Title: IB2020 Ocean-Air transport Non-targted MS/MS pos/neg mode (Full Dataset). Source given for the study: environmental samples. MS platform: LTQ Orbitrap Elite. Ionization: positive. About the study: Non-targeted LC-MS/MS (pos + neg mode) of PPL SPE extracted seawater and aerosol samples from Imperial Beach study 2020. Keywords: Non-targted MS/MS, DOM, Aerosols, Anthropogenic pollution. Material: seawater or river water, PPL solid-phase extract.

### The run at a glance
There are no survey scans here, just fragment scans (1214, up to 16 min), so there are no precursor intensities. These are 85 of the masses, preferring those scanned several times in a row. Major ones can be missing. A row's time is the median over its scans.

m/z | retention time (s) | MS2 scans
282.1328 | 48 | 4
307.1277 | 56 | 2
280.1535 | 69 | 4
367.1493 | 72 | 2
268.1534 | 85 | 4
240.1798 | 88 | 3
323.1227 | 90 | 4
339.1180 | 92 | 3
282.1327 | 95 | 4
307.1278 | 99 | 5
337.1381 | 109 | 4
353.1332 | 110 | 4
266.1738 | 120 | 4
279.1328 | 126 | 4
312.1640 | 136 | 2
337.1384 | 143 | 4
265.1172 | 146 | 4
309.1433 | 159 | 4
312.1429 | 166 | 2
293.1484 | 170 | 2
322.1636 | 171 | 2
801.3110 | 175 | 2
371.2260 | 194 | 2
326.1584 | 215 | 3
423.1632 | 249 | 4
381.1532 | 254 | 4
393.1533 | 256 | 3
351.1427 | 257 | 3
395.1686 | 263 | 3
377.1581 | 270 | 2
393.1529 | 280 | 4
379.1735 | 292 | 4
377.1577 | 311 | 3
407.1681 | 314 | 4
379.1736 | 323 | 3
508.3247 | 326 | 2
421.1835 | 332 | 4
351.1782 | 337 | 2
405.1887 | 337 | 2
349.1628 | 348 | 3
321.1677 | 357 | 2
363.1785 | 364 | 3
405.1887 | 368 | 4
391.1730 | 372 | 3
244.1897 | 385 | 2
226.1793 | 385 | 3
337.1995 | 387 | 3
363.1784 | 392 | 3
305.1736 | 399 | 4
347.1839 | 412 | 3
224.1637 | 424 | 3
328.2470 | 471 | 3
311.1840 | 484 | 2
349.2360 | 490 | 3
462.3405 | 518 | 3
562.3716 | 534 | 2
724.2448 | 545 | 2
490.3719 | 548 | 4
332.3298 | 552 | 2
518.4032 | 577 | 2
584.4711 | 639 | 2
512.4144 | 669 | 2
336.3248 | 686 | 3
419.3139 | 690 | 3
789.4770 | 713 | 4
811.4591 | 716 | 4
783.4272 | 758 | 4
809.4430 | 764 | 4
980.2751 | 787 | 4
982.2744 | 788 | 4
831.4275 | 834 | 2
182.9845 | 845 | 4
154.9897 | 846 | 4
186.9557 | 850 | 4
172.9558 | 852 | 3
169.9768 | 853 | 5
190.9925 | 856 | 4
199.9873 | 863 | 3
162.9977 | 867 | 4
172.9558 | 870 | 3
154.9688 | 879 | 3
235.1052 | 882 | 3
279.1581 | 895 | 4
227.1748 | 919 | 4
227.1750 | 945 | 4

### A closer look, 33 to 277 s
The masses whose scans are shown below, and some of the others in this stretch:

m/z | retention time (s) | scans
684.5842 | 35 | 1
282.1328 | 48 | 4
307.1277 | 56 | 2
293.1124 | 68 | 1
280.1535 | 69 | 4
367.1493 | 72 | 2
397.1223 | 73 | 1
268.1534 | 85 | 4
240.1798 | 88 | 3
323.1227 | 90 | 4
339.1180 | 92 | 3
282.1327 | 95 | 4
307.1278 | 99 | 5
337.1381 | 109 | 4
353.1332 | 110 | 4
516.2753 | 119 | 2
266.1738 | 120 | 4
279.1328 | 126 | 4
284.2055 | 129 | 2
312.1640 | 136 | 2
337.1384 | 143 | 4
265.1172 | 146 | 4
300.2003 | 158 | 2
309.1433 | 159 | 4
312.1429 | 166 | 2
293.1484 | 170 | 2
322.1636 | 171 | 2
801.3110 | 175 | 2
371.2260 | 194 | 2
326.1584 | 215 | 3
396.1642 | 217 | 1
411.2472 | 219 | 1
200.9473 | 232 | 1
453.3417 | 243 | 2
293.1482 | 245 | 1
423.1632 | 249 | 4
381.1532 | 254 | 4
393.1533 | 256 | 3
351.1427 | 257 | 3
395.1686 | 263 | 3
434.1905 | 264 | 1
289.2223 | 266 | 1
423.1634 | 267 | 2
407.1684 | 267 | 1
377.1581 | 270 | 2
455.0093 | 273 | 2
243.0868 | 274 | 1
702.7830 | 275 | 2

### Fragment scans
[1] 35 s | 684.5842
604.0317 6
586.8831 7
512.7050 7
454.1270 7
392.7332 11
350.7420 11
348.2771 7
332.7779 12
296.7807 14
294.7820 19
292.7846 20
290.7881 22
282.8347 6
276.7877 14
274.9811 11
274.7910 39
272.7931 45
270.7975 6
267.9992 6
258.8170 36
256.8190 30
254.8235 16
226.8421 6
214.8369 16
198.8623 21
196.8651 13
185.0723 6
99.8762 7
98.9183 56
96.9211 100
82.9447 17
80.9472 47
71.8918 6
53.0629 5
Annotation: Likely inorganic or metal-containing ion.

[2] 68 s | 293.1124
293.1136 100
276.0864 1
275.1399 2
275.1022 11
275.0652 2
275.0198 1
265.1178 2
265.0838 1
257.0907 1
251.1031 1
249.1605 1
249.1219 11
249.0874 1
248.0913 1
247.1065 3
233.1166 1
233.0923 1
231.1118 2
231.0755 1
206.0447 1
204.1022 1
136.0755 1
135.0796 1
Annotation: Neutral losses: H2O to 275.1022, CO to 265.1178, CO2 to 249.1219, CH2O2 to 247.1065. No confident formula. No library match.

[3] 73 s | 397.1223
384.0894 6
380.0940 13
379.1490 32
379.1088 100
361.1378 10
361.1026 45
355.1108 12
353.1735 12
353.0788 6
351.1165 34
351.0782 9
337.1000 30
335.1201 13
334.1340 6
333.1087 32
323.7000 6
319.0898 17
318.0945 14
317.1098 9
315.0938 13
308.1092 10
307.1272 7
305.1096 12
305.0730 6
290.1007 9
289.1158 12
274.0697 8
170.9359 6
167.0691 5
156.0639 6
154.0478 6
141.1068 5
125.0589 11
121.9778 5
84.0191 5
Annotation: Neutral losses: NH3 to 380.0940, C2H2O to 355.1108, CH2O2 to 351.1165, C2H4O2 to 337.1000. Low-mass fragments fit 125.0589 C7H9O2+. No confident formula. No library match.

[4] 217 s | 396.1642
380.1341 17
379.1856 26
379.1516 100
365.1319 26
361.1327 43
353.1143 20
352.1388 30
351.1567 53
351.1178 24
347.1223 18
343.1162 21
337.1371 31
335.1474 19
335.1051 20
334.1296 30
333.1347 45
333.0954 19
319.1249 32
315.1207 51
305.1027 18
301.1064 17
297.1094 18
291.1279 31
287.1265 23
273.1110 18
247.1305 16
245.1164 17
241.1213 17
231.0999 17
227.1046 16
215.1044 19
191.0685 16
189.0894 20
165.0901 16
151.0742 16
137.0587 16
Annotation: Low-mass fragments fit 165.0901 C10H13O2+, 137.0587 C8H9O2+. No confident formula. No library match.

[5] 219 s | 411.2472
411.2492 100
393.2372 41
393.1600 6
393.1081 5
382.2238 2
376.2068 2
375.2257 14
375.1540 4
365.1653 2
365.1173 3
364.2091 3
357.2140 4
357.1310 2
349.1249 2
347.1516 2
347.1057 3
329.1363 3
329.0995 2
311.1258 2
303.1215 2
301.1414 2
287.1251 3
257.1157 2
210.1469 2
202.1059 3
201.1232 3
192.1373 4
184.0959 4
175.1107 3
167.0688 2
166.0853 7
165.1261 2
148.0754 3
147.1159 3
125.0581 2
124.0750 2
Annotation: Neutral losses: 2 H2O to 375.2257. Low-mass fragments fit 166.0853 C9H12NO2+, 165.1261 C11H17O+, 147.1159 C11H15+, 124.0750 C7H10NO+. No confident formula. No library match.

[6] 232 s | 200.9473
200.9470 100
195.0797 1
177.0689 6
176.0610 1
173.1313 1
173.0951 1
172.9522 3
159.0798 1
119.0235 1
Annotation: Neutral losses: CO to 172.9522. No confident formula. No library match.

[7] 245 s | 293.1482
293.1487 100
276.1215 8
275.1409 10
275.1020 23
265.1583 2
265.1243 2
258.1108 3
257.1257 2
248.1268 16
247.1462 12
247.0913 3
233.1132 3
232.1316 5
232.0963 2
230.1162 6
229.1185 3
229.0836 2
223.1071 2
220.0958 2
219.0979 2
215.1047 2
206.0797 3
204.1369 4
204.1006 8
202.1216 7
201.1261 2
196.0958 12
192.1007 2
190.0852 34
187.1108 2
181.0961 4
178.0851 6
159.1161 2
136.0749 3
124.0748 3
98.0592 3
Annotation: Best ion formula, uncertain: C15H21N2O4+. The call may need more than this one scan.
Peak assignments:
- 293.1487 C15H21N2O4+ precursor
- 276.1215 C15H18NO4+ (NH3 lost)
- 258.1108 C15H16NO3+ (H2O + NH3 lost)
- 248.1268 C14H18NO3+ (CH3NO lost)
- 232.1316 C14H18NO2+ (CH3NO2 lost)
- 230.1162 C14H16NO2+ (CH5NO2 lost)
- 229.0836 C14H13O3+
- 223.1071 C11H15N2O3+ (C4H6O lost)
- 220.0958 C12H14NO3+ (C3H7NO lost)
- 215.1047 C14H15O2+ (CH6N2O2 lost)
- 206.0797 C11H12NO3+ (C4H9NO lost)
- 204.1369 C13H18NO+ (C2H3NO3 lost)
- 204.1006 C12H14NO2+ (C3H7NO2 lost)
- 202.1216 C13H16NO+ (C2H5NO3 lost)
- 201.1261 C14H17O+ (CH4N2O3 lost)
- 196.0958 C10H14NO3+ (C5H7NO lost)
- 192.1007 C11H14NO2+
- 190.0852 C11H12NO2+
- 187.1108 C13H15O+
- 181.0961 C9H13N2O2+
- 178.0851 C10H12NO2+
- 159.1161 C12H15+
- 136.0749 C8H10NO+
- 124.0748 C7H10NO+
- 98.0592 C5H8NO+

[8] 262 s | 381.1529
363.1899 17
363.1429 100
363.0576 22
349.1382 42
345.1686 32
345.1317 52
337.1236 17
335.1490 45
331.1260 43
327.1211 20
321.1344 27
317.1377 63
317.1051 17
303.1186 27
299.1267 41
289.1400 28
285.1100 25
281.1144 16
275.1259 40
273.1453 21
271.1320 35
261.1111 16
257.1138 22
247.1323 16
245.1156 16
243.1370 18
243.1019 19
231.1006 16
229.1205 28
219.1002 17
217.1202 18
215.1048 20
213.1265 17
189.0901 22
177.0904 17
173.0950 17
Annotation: Neutral losses: 2 H2O to 345.1317, 3 H2O to 327.1211, C6H10O5 to 219.1002. Ranked ion formulas (unconfirmed): C20H21N4O4+ 0.14. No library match.

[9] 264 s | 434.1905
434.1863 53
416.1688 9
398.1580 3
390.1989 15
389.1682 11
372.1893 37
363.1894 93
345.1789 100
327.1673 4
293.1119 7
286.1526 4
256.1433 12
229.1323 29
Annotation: Neutral losses: CO2 to 390.1989, CH3NO to 389.1682. Ranked ion formulas (unconfirmed): C21H28N3O7+ 0.66. If right, neutral C21H27N3O7, [M+H]+. Assuming C21H28N3O7+: peaks explained: 390.1989 C20H28N3O5+, 389.1682 C20H25N2O6+, 372.1893 C20H26N3O4+, 363.1894 C19H27N2O5+, 345.1789 C19H25N2O4+, 327.1673 C19H23N2O3+, 293.1119 C14H17N2O5+, 286.1526 C16H20N3O2+, 256.1433 C15H18N3O+, 229.1323 C14H17N2O+. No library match.

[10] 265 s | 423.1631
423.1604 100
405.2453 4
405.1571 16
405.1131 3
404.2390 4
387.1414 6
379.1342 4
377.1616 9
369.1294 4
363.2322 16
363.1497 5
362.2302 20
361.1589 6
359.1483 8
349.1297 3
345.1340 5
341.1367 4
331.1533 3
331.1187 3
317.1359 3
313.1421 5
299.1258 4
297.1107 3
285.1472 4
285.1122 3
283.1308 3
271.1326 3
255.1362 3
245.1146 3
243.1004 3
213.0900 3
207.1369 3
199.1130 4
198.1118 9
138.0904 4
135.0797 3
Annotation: Best ion formula, uncertain: C21H27O9+.

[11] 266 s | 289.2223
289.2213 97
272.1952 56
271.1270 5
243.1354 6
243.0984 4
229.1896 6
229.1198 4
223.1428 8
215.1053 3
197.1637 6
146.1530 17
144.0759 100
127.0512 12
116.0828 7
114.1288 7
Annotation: Neutral losses: NH3 to 272.1952. Ranked ion formulas (unconfirmed): C13H29N4O3+ 0.93. If right, neutral C13H28N4O3, [M+H]+. Assuming C13H29N4O3+: fragment formulas: 272.1952 C13H26N3O3+, 229.1896 C12H25N2O2+, 197.1637 C11H21N2O+, 146.1530 C8H20NO+, 144.0759 C5H10N3O2+. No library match.

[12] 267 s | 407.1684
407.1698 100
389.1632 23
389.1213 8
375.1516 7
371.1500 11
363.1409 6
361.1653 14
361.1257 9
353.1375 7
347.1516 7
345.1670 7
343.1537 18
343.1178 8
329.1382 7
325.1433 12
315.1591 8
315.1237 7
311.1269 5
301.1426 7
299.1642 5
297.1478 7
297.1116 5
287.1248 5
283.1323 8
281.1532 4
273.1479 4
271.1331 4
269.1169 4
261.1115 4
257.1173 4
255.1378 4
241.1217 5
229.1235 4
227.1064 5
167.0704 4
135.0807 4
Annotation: Neutral losses: C2H6O to 361.1257, C6H10O4 to 261.1115. No confident formula. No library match.

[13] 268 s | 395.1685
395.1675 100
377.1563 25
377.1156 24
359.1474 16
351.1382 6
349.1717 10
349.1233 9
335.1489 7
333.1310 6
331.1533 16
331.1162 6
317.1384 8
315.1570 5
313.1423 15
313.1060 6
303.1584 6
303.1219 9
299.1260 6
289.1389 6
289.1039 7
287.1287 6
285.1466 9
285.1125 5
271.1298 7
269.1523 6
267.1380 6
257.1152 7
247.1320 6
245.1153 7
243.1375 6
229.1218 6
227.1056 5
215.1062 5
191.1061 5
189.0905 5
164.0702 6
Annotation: C20H27O8+; most likely C20H26O8 as [M+H]+. No structure assigned.

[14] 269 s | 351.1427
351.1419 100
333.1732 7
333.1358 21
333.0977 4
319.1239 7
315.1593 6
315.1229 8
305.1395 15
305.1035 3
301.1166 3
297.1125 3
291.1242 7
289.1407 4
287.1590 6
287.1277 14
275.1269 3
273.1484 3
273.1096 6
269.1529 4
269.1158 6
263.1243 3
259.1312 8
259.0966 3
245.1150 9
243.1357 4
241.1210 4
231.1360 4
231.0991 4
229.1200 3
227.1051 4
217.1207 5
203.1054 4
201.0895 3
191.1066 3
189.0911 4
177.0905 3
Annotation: C18H23O7+; most likely C18H22O7 as [M+H]+. No structure assigned.

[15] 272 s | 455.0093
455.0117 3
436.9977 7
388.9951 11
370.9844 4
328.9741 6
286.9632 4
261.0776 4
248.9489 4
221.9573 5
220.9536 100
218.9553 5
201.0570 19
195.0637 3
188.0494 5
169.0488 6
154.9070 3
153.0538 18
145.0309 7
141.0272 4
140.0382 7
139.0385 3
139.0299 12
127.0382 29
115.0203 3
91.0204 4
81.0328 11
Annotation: Low-mass fragments fit 169.0488 C8H9O4+, 153.0538 C8H9O3+, 127.0382 C6H7O3+, 81.0328 C5H5O+. No confident formula. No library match.

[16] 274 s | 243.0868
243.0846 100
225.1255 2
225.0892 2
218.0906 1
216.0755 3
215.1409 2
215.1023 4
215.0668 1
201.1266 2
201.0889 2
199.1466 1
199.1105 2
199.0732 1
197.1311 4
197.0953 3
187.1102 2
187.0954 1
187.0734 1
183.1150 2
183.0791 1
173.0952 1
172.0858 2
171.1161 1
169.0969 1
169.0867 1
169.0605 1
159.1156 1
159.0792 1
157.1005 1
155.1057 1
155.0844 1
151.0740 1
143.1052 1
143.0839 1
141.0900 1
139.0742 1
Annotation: The ion is C12H11N4O2+. A better scan would help confirm this.

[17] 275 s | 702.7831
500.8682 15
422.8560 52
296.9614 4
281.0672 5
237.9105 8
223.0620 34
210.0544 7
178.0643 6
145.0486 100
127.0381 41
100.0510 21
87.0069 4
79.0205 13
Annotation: Low-mass fragments fit 145.0486 C6H9O4+, 127.0381 C6H7O3+. No confident formula. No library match.

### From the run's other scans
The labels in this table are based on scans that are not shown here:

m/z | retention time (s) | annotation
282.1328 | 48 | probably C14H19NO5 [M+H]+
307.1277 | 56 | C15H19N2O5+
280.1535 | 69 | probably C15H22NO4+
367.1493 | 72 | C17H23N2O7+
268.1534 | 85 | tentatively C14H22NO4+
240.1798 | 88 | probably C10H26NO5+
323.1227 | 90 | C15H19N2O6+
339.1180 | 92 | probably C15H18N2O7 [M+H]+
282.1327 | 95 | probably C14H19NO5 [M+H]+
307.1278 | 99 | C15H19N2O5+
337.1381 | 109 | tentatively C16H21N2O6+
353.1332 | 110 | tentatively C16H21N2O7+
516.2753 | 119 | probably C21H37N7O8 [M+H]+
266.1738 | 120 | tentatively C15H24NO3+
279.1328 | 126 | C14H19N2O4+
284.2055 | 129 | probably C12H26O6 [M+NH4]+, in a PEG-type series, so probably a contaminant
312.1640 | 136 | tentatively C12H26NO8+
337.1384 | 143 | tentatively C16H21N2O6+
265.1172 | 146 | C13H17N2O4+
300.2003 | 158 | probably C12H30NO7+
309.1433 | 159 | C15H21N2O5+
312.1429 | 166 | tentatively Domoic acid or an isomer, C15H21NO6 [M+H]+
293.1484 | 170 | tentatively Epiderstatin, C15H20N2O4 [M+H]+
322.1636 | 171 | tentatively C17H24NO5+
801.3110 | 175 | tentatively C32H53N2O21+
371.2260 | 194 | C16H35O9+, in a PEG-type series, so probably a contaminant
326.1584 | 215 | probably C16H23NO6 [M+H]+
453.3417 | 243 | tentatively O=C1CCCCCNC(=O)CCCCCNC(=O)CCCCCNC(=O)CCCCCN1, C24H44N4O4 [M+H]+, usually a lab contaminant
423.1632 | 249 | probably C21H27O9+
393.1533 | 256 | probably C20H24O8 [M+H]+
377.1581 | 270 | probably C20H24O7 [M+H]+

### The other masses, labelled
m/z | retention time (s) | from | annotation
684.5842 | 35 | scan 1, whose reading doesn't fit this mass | unknown
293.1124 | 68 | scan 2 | unknown
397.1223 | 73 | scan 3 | unknown
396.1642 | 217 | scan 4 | unknown
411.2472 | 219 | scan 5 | unknown
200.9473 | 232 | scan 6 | unknown
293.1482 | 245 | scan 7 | tentatively C15H21N2O4+
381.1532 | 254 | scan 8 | unknown
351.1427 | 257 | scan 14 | probably C18H22O7 [M+H]+
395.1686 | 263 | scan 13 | probably C20H26O8 [M+H]+
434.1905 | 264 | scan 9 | unknown
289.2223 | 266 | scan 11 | unknown
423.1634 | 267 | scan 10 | tentatively C21H27O9+
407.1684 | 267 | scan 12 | unknown
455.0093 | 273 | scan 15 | unknown
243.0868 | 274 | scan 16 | probably C12H11N4O2+
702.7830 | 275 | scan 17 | unknown